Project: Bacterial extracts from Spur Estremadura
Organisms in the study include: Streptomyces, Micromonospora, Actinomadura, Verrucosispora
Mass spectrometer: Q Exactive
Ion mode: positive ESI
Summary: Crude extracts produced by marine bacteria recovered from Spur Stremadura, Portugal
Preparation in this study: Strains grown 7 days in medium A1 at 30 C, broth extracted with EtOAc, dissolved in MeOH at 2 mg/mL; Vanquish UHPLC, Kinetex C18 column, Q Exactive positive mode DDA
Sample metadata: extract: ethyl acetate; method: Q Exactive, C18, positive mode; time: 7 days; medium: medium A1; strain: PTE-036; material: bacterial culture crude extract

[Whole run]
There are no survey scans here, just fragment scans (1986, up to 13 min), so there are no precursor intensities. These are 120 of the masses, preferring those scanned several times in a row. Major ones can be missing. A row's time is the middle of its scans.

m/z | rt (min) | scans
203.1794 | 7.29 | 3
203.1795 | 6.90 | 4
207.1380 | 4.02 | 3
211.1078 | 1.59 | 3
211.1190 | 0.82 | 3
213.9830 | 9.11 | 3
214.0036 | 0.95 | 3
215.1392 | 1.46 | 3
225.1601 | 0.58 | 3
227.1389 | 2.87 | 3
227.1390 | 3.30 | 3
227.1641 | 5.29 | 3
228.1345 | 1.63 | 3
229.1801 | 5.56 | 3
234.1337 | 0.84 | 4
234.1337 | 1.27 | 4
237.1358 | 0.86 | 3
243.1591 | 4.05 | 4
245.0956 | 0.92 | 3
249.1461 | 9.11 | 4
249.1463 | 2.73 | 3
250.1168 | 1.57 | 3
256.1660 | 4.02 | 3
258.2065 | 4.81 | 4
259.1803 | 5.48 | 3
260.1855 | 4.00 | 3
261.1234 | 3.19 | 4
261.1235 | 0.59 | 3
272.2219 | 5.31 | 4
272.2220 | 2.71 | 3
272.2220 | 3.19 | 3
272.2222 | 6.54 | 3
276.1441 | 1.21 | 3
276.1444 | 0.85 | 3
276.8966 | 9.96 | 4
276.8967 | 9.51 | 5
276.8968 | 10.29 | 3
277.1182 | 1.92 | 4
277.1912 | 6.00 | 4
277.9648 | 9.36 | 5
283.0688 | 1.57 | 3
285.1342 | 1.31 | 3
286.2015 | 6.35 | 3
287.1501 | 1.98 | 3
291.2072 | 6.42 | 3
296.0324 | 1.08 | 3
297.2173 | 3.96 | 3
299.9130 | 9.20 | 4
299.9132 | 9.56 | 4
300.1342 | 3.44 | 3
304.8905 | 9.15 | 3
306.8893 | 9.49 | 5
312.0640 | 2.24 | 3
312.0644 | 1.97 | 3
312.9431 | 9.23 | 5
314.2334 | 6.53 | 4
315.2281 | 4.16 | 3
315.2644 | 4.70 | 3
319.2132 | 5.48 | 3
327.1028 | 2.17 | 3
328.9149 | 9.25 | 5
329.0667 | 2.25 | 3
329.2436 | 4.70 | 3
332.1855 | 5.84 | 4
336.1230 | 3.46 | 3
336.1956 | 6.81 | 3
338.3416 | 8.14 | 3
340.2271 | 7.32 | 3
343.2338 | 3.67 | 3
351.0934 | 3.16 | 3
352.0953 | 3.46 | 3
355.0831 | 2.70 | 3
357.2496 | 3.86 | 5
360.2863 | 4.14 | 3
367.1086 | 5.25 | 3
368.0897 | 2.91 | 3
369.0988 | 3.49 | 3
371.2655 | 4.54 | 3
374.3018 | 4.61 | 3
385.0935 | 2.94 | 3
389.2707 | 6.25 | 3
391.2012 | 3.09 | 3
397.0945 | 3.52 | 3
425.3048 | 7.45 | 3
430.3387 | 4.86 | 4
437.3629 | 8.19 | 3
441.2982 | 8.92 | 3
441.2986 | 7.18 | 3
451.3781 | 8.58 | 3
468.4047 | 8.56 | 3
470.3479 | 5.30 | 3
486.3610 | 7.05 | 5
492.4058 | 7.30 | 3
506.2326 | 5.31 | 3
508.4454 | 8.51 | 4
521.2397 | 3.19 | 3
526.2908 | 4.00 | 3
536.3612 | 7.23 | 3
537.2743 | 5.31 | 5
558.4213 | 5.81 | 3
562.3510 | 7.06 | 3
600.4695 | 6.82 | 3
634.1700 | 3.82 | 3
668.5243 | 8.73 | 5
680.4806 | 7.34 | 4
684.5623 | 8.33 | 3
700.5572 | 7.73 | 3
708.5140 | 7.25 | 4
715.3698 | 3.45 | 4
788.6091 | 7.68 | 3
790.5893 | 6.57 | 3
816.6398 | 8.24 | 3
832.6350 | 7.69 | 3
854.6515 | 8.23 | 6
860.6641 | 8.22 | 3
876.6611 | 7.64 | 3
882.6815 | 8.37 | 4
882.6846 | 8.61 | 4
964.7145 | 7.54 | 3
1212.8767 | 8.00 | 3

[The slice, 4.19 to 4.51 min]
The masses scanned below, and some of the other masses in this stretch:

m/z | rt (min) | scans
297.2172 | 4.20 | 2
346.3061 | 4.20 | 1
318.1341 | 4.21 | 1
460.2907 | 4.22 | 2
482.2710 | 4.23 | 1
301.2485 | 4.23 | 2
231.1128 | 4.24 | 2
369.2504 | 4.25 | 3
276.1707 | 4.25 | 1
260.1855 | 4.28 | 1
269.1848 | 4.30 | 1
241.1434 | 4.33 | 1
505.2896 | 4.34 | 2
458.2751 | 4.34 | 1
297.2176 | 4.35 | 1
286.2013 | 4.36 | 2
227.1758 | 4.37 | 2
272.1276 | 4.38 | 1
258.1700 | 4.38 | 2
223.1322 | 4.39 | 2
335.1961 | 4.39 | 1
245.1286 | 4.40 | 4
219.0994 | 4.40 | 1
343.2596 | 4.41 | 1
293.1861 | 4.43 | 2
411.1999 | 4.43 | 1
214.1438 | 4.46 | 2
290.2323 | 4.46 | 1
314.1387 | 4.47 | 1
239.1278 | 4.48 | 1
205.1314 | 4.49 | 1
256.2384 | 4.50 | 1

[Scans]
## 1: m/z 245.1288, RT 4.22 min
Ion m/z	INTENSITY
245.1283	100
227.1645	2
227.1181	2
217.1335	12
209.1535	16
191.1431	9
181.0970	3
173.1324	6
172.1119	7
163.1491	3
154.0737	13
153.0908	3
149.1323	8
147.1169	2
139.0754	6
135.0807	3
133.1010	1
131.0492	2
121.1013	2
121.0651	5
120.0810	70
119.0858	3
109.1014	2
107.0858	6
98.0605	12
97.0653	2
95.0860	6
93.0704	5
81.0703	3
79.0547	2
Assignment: Ion formula C14H17N2O2+; adduct and structure open.
Assigned peaks: m/z 93.0704 C7H9+ loss of C7H8N2O2; m/z 95.0860 C7H11+ loss of C7H6N2O2; m/z 98.0605 C5H8NO+ loss of C9H9NO; m/z 107.0858 C8H11+ loss of C6H6N2O2; m/z 119.0858 C9H11+ loss of C5H6N2O2; m/z 120.0810 C8H10N+ loss of C6H7NO2; m/z 121.0651 C8H9O+ loss of C6H8N2O; m/z 135.0807 C9H11O+ loss of C5H6N2O; m/z 139.0754 C8H11O2+ loss of C6H6N2; m/z 149.1323 C11H17+ loss of C3N2O2; m/z 153.0908 C9H13O2+ loss of C5H4N2; m/z 154.0737 C7H10N2O2+•; m/z 172.1119 C12H14N+ loss of C2H3NO2; m/z 173.1324 C13H17+ loss of CN2O2; m/z 217.1335 C13H17N2O+ loss of CO; m/z 245.1283 C14H17N2O2+ precursor

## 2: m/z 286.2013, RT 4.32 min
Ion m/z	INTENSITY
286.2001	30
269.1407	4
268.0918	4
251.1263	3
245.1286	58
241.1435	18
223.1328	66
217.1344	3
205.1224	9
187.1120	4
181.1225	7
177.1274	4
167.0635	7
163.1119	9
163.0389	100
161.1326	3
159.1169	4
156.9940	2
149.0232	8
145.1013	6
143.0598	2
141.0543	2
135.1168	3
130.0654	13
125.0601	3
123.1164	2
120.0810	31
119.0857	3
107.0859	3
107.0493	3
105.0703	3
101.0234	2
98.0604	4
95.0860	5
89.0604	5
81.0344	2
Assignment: Tentative composition C15H28NO4+. A better scan would help confirm this. Much of the strong signal is not assigned to this ion.

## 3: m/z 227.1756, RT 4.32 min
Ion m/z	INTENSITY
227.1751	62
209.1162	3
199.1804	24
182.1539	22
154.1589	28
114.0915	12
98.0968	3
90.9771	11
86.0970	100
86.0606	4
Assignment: C12H23N2O2+; most likely C12H22N2O2 as [M+H]+. No structure assigned.
Structure candidates for C12H22N2O2 [M+H]+, most likely first: 0.51 Cyclo(L-leucyl-leucyl), CC(C)CC1NC(=O)C(CC(C)C)NC1=O; 0.04 Cyclo-(Leu-Ile), CCC(C)C1N=C(O)C(CC(C)C)N=C1O; 0.45 other
Assigned peaks: m/z 86.0970 C5H12N+ loss of C7H11NO2; m/z 114.0915 C6H12NO+ loss of C6H11NO; m/z 154.1589 C10H20N+ loss of C2H3NO2; m/z 182.1539 C11H20NO+ loss of CH3NO; m/z 199.1804 C11H23N2O+ loss of CO; m/z 227.1751 C12H23N2O2+ precursor

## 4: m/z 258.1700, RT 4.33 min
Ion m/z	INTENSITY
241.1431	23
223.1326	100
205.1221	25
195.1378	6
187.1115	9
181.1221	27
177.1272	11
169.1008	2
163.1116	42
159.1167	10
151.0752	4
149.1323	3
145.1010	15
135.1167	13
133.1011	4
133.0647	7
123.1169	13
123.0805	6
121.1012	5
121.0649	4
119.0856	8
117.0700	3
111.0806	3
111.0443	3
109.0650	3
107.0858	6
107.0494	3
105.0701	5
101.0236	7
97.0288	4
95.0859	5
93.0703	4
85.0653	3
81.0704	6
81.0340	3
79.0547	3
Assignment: C13H24NO4+; most likely C13H20O4 as [M+NH4]+. No structure assigned.
Assigned peaks: m/z 81.0704 C6H9+ loss of C7H15NO4; m/z 93.0703 C7H9+ loss of C6H15NO4; m/z 95.0859 C7H11+ loss of C6H13NO4; m/z 97.0288 C5H5O2+ loss of C8H19NO2; m/z 101.0236 C4H5O3+ loss of C9H19NO; m/z 105.0701 C8H9+; m/z 107.0858 C8H11+ loss of C5H13NO4; m/z 119.0856 C9H11+; m/z 121.1012 C9H13+ loss of C4H11NO4; m/z 123.0805 C8H11O+ loss of C5H13NO3; m/z 123.1169 C9H15+ loss of C4H9NO4; m/z 133.0647 C9H9O+; m/z 133.1011 C10H13+; m/z 135.1167 C10H15+ loss of C3H9NO4; m/z 145.1010 C11H13+; m/z 159.1167 C12H15+; m/z 163.1116 C11H15O+; m/z 177.1272 C12H17O+; m/z 181.1221 C11H17O2+ loss of C2H7NO2; m/z 187.1115 C13H15O+; m/z 195.1378 C12H19O2+ loss of CH5NO2; m/z 205.1221 C13H17O2+ loss of 2 H2O + NH3; m/z 223.1326 C13H19O3+ loss of H2O + NH3; m/z 241.1431 C13H21O4+ loss of NH3

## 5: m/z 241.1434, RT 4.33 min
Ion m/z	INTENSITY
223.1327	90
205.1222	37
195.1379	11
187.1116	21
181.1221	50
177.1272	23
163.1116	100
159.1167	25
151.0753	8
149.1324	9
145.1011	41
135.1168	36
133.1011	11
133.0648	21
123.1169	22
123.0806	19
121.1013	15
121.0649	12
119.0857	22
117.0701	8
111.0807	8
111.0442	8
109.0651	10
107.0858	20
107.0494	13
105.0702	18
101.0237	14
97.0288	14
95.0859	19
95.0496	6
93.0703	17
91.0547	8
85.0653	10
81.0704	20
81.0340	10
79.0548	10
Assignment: Comes out with scan 4, and together they fit one molecule, C13H20O4, as [M+NH4]+ there and [M+H]+ here. That would make the ion C13H21O4+.
Assigned peaks: m/z 79.0548 C6H7+ loss of C7H14O4; m/z 81.0340 C5H5O+ loss of C8H16O3; m/z 81.0704 C6H9+ loss of C7H12O4; m/z 85.0653 C5H9O+ loss of C8H12O3; m/z 91.0547 C7H7+ loss of C6H14O4; m/z 93.0703 C7H9+ loss of C6H12O4; m/z 95.0496 C6H7O+ loss of C7H14O3; m/z 95.0859 C7H11+ loss of C6H10O4; m/z 97.0288 C5H5O2+ loss of C8H16O2; m/z 101.0237 C4H5O3+ loss of C9H16O; m/z 105.0702 C8H9+ loss of C5H12O4; m/z 107.0494 C7H7O+ loss of C6H14O3; m/z 107.0858 C8H11+ loss of C5H10O4; m/z 109.0651 C7H9O+ loss of C6H12O3; m/z 111.0442 C6H7O2+ loss of C7H14O2; m/z 111.0807 C7H11O+ loss of C6H10O3; m/z 117.0701 C9H9+; m/z 119.0857 C9H11+ loss of C4H10O4; m/z 121.0649 C8H9O+ loss of C5H12O3; m/z 121.1013 C9H13+ loss of C4H8O4; m/z 123.0806 C8H11O+ loss of C5H10O3; m/z 123.1169 C9H15+ loss of C4H6O4; m/z 133.1011 C10H13+ loss of C3H8O4; m/z 135.1168 C10H15+ loss of C3H6O4; m/z 145.1011 C11H13+; m/z 149.1324 C11H17+ loss of C2H4O4; m/z 151.0753 C9H11O2+ loss of C4H10O2; m/z 159.1167 C12H15+; m/z 163.1116 C11H15O+ loss of C2H6O3; m/z 177.1272 C12H17O+ loss of CH2O2 + H2O; m/z 181.1221 C11H17O2+ loss of C2H4O2; m/z 187.1116 C13H15O+ loss of 3 H2O; m/z 195.1379 C12H19O2+ loss of CH2O2; m/z 205.1222 C13H17O2+ loss of 2 H2O; m/z 223.1327 C13H19O3+ loss of H2O

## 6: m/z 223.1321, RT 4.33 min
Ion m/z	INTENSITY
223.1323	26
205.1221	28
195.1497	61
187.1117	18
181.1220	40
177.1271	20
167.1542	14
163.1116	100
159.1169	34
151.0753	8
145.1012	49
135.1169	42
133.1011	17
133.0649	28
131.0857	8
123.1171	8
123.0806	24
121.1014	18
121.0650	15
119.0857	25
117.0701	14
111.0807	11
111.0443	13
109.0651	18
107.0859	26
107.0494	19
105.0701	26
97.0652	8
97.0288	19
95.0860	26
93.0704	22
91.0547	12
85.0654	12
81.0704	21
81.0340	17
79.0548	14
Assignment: Elutes with scan 4, and together they fit one molecule, C13H20O4, as [M+NH4]+ there and [M+H-H2O]+ here. So this ion is probably C13H19O3+.
Assigned peaks: m/z 79.0548 C6H7+ loss of C7H12O3; m/z 81.0340 C5H5O+ loss of C8H14O2; m/z 81.0704 C6H9+ loss of C7H10O3; m/z 85.0654 C5H9O+ loss of C8H10O2; m/z 91.0547 C7H7+ loss of C6H12O3; m/z 93.0704 C7H9+ loss of C6H10O3; m/z 95.0860 C7H11+ loss of C6H8O3; m/z 97.0288 C5H5O2+ loss of C8H14O; m/z 97.0652 C6H9O+ loss of C7H10O2; m/z 105.0701 C8H9+ loss of C5H10O3; m/z 107.0494 C7H7O+ loss of C6H12O2; m/z 107.0859 C8H11+ loss of C5H8O3; m/z 109.0651 C7H9O+ loss of C6H10O2; m/z 111.0443 C6H7O2+ loss of C7H12O; m/z 111.0807 C7H11O+ loss of C6H8O2; m/z 117.0701 C9H9+ loss of C4H10O3; m/z 119.0857 C9H11+ loss of C4H8O3; m/z 121.0650 C8H9O+ loss of C5H10O2; m/z 121.1014 C9H13+ loss of C4H6O3; m/z 123.0806 C8H11O+ loss of C5H8O2; m/z 123.1171 C9H15+ loss of C4H4O3; m/z 131.0857 C10H11+ loss of C3H8O3; m/z 133.0649 C9H9O+ loss of C4H10O2; m/z 133.1011 C10H13+ loss of C3H6O3; m/z 135.1169 C10H15+ loss of C3H4O3; m/z 145.1012 C11H13+ loss of C2H6O3; m/z 151.0753 C9H11O2+ loss of C4H8O; m/z 159.1169 C12H15+ loss of CH2O2 + H2O; m/z 163.1116 C11H15O+ loss of C2H4O2; m/z 177.1271 C12H17O+ loss of CH2O2; m/z 181.1220 C11H17O2+ loss of C2H2O; m/z 187.1117 C13H15O+ loss of 2 H2O; m/z 205.1221 C13H17O2+ loss of H2O; m/z 223.1323 C13H19O3+ precursor

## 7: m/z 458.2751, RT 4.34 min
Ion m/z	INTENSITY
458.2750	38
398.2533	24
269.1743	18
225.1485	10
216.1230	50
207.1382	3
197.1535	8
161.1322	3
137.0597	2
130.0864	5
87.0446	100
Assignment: Tentative composition C23H40NO8+.
Assigned peaks: m/z 87.0446 C4H7O2+; m/z 130.0864 C6H12NO2+; m/z 197.1535 C12H21O2+; m/z 216.1230 C10H18NO4+; m/z 225.1485 C13H21O3+; m/z 269.1743 C15H25O4+ loss of C8H15NO4; m/z 398.2533 C21H36NO6+ loss of C2H4O2; m/z 458.2750 C23H40NO8+ precursor

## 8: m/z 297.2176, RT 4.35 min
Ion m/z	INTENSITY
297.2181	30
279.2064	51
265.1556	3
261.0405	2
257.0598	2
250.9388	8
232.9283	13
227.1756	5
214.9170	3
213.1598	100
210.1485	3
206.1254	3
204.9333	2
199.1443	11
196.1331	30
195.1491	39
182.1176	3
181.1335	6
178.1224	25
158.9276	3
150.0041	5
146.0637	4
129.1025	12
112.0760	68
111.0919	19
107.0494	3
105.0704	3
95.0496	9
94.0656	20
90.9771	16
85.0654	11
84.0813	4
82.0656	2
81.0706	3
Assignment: Ion formula C16H29N2O3+; adduct and structure open.
Assigned peaks: m/z 85.0654 C5H9O+; m/z 94.0656 C6H8N+; m/z 95.0496 C6H7O+; m/z 111.0919 C6H11N2+ loss of C10H18O3; m/z 112.0760 C6H10NO+ loss of C10H19NO2; m/z 129.1025 C6H13N2O+ loss of C10H16O2; m/z 178.1224 C11H16NO+ loss of C5H13NO2; m/z 181.1335 C10H17N2O+ loss of C6H12O2; m/z 195.1491 C11H19N2O+ loss of C5H10O2; m/z 196.1331 C11H18NO2+ loss of C5H11NO; m/z 199.1443 C10H19N2O2+ loss of C6H10O; m/z 213.1598 C11H21N2O2+ loss of C5H8O; m/z 227.1756 C12H23N2O2+ loss of C4H6O; m/z 279.2064 C16H27N2O2+ loss of H2O; m/z 297.2181 C16H29N2O3+ precursor

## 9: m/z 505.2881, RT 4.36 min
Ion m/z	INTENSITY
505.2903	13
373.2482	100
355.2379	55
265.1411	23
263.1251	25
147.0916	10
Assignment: Small ions: 147.0916 C9H11N2+. Formula candidates: C25H42N2NaO7+, score 0.12.

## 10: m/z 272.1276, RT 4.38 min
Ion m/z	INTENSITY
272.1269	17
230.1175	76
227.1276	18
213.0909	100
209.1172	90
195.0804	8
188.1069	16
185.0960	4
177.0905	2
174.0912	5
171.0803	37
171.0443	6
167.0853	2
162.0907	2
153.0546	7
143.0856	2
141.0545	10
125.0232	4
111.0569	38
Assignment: C16H18NO3+; most likely C16H17NO3 as [M+H]+. No structure assigned.
Assigned peaks: m/z 141.0545 C7H9O3+ loss of C9H9N; m/z 153.0546 C8H9O3+ loss of C8H9N; m/z 171.0443 C11H7O2+ loss of C5H11NO; m/z 171.0803 C12H11O+ loss of C4H7NO2; m/z 174.0912 C11H12NO+ loss of C5H6O2; m/z 188.1069 C12H14NO+ loss of C4H4O2; m/z 195.0804 C14H11O+ loss of C2H7NO2; m/z 213.0909 C14H13O2+ loss of C2H5NO; m/z 230.1175 C14H16NO2+ loss of C2H2O; m/z 272.1269 C16H18NO3+ precursor

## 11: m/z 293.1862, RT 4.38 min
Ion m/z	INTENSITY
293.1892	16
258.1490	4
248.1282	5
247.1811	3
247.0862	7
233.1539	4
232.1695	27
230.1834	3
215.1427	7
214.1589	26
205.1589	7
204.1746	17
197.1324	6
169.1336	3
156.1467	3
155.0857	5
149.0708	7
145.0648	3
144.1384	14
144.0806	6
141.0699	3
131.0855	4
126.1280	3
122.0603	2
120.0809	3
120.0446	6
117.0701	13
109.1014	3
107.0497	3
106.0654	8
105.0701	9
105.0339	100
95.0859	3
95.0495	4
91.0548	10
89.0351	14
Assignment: C16H25N2O3+; most likely C16H24N2O3 as [M+H]+. No structure assigned.
Assigned peaks: m/z 89.0351 C2H5N2O2+; m/z 91.0548 C7H7+; m/z 95.0495 C6H7O+ loss of C10H18N2O2; m/z 105.0339 C7H5O+ loss of C9H20N2O2; m/z 105.0701 C8H9+ loss of C8H16N2O3; m/z 106.0654 C7H8N+ loss of C9H17NO3; m/z 117.0701 C9H9+ loss of C7H16N2O3; m/z 120.0446 C7H6NO+ loss of C9H19NO2; m/z 144.0806 C10H10N+ loss of C6H15NO3; m/z 144.1384 C8H18NO+ loss of C8H7NO2; m/z 149.0708 C8H9N2O+ loss of C8H16O2; m/z 155.0857 C12H11+; m/z 197.1324 C15H17+; m/z 204.1746 C14H22N+ loss of C2H3NO3; m/z 205.1589 C14H21O+ loss of C2H4N2O2; m/z 214.1589 C15H20N+ loss of CH5NO3; m/z 215.1427 C15H19O+ loss of CH6N2O2; m/z 232.1695 C15H22NO+ loss of CH3NO2; m/z 233.1539 C15H21O2+ loss of CH4N2O; m/z 248.1282 C14H18NO3+ loss of C2H7N; m/z 293.1892 C16H25N2O3+ precursor

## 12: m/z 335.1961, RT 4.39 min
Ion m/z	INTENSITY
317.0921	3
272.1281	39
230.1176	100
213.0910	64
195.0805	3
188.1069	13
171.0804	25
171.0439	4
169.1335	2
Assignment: Tentative composition C18H27N2O4+.
Assigned peaks: m/z 171.0439 C11H7O2+; m/z 171.0804 C12H11O+ loss of C6H16N2O3; m/z 188.1069 C12H14NO+ loss of C6H13NO3; m/z 230.1176 C14H16NO2+ loss of C4H11NO2; m/z 272.1281 C16H18NO3+

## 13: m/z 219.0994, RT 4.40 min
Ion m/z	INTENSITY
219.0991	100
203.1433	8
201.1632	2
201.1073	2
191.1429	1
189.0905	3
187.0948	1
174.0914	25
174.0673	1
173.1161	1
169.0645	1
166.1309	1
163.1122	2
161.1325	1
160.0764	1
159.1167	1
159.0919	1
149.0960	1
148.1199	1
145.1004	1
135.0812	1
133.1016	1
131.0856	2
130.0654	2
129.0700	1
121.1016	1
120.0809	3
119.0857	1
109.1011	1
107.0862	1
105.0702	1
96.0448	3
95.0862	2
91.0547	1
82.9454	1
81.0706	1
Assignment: Small ions: 163.1122 C11H15O+, 96.0448 C5H6NO+, 95.0862 C7H11+, 91.0547 C7H7+.

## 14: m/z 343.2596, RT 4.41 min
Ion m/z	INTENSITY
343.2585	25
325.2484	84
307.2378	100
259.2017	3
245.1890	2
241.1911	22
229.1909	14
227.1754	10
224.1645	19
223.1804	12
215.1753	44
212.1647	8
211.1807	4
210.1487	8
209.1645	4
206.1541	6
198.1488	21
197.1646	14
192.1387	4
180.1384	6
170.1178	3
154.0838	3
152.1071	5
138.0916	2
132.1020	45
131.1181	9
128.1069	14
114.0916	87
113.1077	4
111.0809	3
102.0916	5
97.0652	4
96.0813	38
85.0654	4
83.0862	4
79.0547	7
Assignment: C18H35N2O4+; most likely C18H34N2O4 as [M+H]+. No structure assigned.
Assigned peaks: m/z 79.0547 C6H7+; m/z 96.0813 C6H10N+; m/z 97.0652 C6H9O+; m/z 102.0916 C5H12NO+; m/z 114.0916 C6H12NO+; m/z 128.1069 C7H14NO+; m/z 131.1181 C6H15N2O+; m/z 132.1020 C6H14NO2+; m/z 152.1071 C9H14NO+ loss of C9H21NO3; m/z 180.1384 C11H18NO+ loss of C7H17NO3; m/z 197.1646 C11H21N2O+ loss of C7H14O3; m/z 198.1488 C11H20NO2+ loss of C7H15NO2; m/z 209.1645 C12H21N2O+ loss of C6H14O3; m/z 210.1487 C12H20NO2+ loss of C6H15NO2; m/z 212.1647 C12H22NO2+ loss of C6H13NO2; m/z 215.1753 C11H23N2O2+ loss of C7H12O2; m/z 223.1804 C13H23N2O+ loss of C5H12O3; m/z 224.1645 C13H22NO2+ loss of C5H13NO2; m/z 227.1754 C12H23N2O2+ loss of C6H12O2; m/z 229.1909 C12H25N2O2+ loss of C6H10O2; m/z 241.1911 C13H25N2O2+ loss of C5H10O2; m/z 307.2378 C18H31N2O2+ loss of 2 H2O; m/z 325.2484 C18H33N2O3+ loss of H2O; m/z 343.2585 C18H35N2O4+ precursor

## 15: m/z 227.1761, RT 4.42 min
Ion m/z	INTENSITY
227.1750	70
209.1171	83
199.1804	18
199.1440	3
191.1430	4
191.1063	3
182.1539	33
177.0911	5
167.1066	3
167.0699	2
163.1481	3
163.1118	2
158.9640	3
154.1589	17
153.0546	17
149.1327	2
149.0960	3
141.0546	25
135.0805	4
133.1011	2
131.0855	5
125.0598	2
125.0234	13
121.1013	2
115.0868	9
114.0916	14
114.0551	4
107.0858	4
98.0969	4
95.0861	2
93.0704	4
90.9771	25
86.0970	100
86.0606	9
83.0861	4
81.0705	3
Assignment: C12H23N2O2+; most likely C12H22N2O2 as [M+H]+. No structure assigned.
Structure candidates for C12H22N2O2 [M+H]+, most likely first: 0.10 Cyclo(L-leucyl-leucyl), CC(C)CC1NC(=O)C(CC(C)C)NC1=O; 0.05 Cyclo-(Leu-Ile), CCC(C)C1N=C(O)C(CC(C)C)N=C1O; 0.85 other
Assigned peaks: m/z 83.0861 C6H11+ loss of C6H12N2O2; m/z 86.0606 C4H8NO+ loss of C8H15NO; m/z 86.0970 C5H12N+ loss of C7H11NO2; m/z 114.0916 C6H12NO+ loss of C6H11NO; m/z 115.0868 C5H11N2O+ loss of C7H12O; m/z 131.0855 C10H11+; m/z 154.1589 C10H20N+ loss of C2H3NO2; m/z 182.1539 C11H20NO+ loss of CH3NO; m/z 199.1804 C11H23N2O+ loss of CO; m/z 227.1750 C12H23N2O2+ precursor

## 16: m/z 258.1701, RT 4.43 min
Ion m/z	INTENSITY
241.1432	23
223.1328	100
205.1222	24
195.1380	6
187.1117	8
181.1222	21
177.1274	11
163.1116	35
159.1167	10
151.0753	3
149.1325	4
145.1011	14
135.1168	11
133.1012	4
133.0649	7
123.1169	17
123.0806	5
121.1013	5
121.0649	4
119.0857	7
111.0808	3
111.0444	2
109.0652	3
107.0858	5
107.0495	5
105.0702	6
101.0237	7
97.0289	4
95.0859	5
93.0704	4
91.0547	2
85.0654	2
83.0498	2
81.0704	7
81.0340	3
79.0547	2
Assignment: C13H24NO4+; most likely C13H20O4 as [M+NH4]+. No structure assigned.
Assigned peaks: m/z 81.0704 C6H9+ loss of C7H15NO4; m/z 93.0704 C7H9+ loss of C6H15NO4; m/z 95.0859 C7H11+ loss of C6H13NO4; m/z 101.0237 C4H5O3+ loss of C9H19NO; m/z 105.0702 C8H9+; m/z 107.0495 C7H7O+; m/z 107.0858 C8H11+ loss of C5H13NO4; m/z 119.0857 C9H11+; m/z 121.0649 C8H9O+; m/z 121.1013 C9H13+ loss of C4H11NO4; m/z 123.0806 C8H11O+ loss of C5H13NO3; m/z 123.1169 C9H15+ loss of C4H9NO4; m/z 133.0649 C9H9O+; m/z 135.1168 C10H15+ loss of C3H9NO4; m/z 145.1011 C11H13+; m/z 159.1167 C12H15+; m/z 163.1116 C11H15O+; m/z 177.1274 C12H17O+; m/z 181.1222 C11H17O2+ loss of C2H7NO2; m/z 187.1117 C13H15O+; m/z 195.1380 C12H19O2+ loss of CH5NO2; m/z 205.1222 C13H17O2+ loss of 2 H2O + NH3; m/z 223.1328 C13H19O3+ loss of H2O + NH3; m/z 241.1432 C13H21O4+ loss of NH3

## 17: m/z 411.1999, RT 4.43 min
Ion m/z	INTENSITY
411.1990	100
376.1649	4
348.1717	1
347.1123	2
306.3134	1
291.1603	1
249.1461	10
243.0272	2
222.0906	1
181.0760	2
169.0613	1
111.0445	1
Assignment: Small ions: 169.0613 C7H9N2O3+, 111.0445 C6H7O2+.

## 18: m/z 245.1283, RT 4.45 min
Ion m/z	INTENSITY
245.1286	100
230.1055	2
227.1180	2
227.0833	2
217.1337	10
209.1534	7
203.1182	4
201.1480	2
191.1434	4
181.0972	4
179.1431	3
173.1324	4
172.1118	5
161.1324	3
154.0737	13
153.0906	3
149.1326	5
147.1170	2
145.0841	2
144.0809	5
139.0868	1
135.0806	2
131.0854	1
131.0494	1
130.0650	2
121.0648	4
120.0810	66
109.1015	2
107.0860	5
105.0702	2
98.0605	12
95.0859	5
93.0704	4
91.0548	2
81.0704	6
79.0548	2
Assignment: Ion formula C14H17N2O2+; adduct and structure open.
Assigned peaks: m/z 81.0704 C6H9+ loss of C8H8N2O2; m/z 93.0704 C7H9+ loss of C7H8N2O2; m/z 95.0859 C7H11+ loss of C7H6N2O2; m/z 98.0605 C5H8NO+ loss of C9H9NO; m/z 107.0860 C8H11+ loss of C6H6N2O2; m/z 120.0810 C8H10N+ loss of C6H7NO2; m/z 121.0648 C8H9O+ loss of C6H8N2O; m/z 144.0809 C10H10N+ loss of C4H7NO2; m/z 149.1326 C11H17+ loss of C3N2O2; m/z 153.0906 C9H13O2+ loss of C5H4N2; m/z 154.0737 C7H10N2O2+•; m/z 161.1324 C12H17+ loss of C2N2O2; m/z 172.1118 C12H14N+ loss of C2H3NO2; m/z 173.1324 C13H17+ loss of CN2O2; m/z 181.0972 C9H13N2O2+ loss of C5H4; m/z 203.1182 C12H15N2O+ loss of C2H2O; m/z 217.1337 C13H17N2O+ loss of CO; m/z 245.1286 C14H17N2O2+ precursor

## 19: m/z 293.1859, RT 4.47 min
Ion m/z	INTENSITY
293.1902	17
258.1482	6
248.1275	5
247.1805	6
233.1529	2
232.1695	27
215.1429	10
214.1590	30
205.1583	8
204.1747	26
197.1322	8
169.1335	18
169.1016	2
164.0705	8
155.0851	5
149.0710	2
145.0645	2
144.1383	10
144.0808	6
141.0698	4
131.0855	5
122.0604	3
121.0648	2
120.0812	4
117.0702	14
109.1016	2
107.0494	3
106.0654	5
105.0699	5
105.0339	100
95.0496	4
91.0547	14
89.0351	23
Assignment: C16H25N2O3+; most likely C16H24N2O3 as [M+H]+. No structure assigned.
Assigned peaks: m/z 89.0351 C2H5N2O2+; m/z 91.0547 C7H7+; m/z 95.0496 C6H7O+ loss of C10H18N2O2; m/z 105.0339 C7H5O+ loss of C9H20N2O2; m/z 105.0699 C8H9+ loss of C8H16N2O3; m/z 106.0654 C7H8N+ loss of C9H17NO3; m/z 117.0702 C9H9+ loss of C7H16N2O3; m/z 120.0812 C8H10N+ loss of C8H15NO3; m/z 131.0855 C10H11+ loss of C6H14N2O3; m/z 144.0808 C10H10N+ loss of C6H15NO3; m/z 144.1383 C8H18NO+ loss of C8H7NO2; m/z 155.0851 C12H11+; m/z 164.0705 C9H10NO2+ loss of C7H15NO; m/z 169.1335 C9H17N2O+ loss of C7H8O2; m/z 197.1322 C15H17+; m/z 204.1747 C14H22N+ loss of C2H3NO3; m/z 205.1583 C14H21O+ loss of C2H4N2O2; m/z 214.1590 C15H20N+ loss of CH5NO3; m/z 215.1429 C15H19O+ loss of CH6N2O2; m/z 232.1695 C15H22NO+ loss of CH3NO2; m/z 247.1805 C15H23N2O+ loss of CH2O2; m/z 248.1275 C14H18NO3+ loss of C2H7N; m/z 258.1482 C16H20NO2+ loss of H2O + NH3

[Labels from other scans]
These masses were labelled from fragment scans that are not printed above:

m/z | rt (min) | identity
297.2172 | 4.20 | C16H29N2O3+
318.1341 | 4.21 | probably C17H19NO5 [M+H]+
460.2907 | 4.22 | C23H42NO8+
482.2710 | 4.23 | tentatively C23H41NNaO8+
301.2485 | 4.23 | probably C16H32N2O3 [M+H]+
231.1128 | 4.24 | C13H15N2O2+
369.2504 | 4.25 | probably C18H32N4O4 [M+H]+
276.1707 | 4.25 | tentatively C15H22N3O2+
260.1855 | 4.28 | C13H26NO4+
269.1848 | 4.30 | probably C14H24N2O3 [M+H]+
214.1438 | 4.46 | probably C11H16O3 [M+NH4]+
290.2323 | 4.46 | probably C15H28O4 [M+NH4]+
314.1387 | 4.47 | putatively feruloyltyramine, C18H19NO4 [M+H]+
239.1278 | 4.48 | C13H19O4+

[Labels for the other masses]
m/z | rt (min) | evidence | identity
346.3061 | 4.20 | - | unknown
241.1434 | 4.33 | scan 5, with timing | probably [M+H]+ of the molecule that gives 258.1700 (C13H20O4)
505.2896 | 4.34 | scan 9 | unknown
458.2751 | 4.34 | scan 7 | tentatively C23H40NO8+
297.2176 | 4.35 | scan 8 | C16H29N2O3+
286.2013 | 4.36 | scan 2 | tentatively C15H28NO4+ (the spectrum may be mixed)
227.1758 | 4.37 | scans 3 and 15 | probably C12H22N2O2 [M+H]+
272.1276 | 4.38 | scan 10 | probably C16H17NO3 [M+H]+
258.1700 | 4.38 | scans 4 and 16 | probably C13H20O4 [M+NH4]+
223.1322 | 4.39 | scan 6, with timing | probably [M+H-H2O]+ of the molecule that gives 258.1700 (C13H20O4)
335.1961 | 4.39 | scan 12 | tentatively C18H27N2O4+
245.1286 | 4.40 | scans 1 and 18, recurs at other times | C14H17N2O2+ (perhaps background, or a peak's tail)
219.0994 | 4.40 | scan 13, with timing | probably [M+Na]+ of the molecule that gives 214.1438 (C11H16O3)
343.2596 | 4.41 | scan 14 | probably C18H34N2O4 [M+H]+
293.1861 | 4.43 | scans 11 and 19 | probably C16H24N2O3 [M+H]+
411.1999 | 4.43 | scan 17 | unknown
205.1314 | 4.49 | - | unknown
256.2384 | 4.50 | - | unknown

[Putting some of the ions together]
- At 4.38 min, 3 masses probably come from one molecule, C13H20O4: 258.1700 [M+NH4]+, 241.1434 [M+H]+ and 223.1322 [M+H-H2O]+.
- At 4.46 min, 2 masses probably come from one molecule, C11H16O3: 214.1438 [M+NH4]+ and 219.0994 [M+Na]+.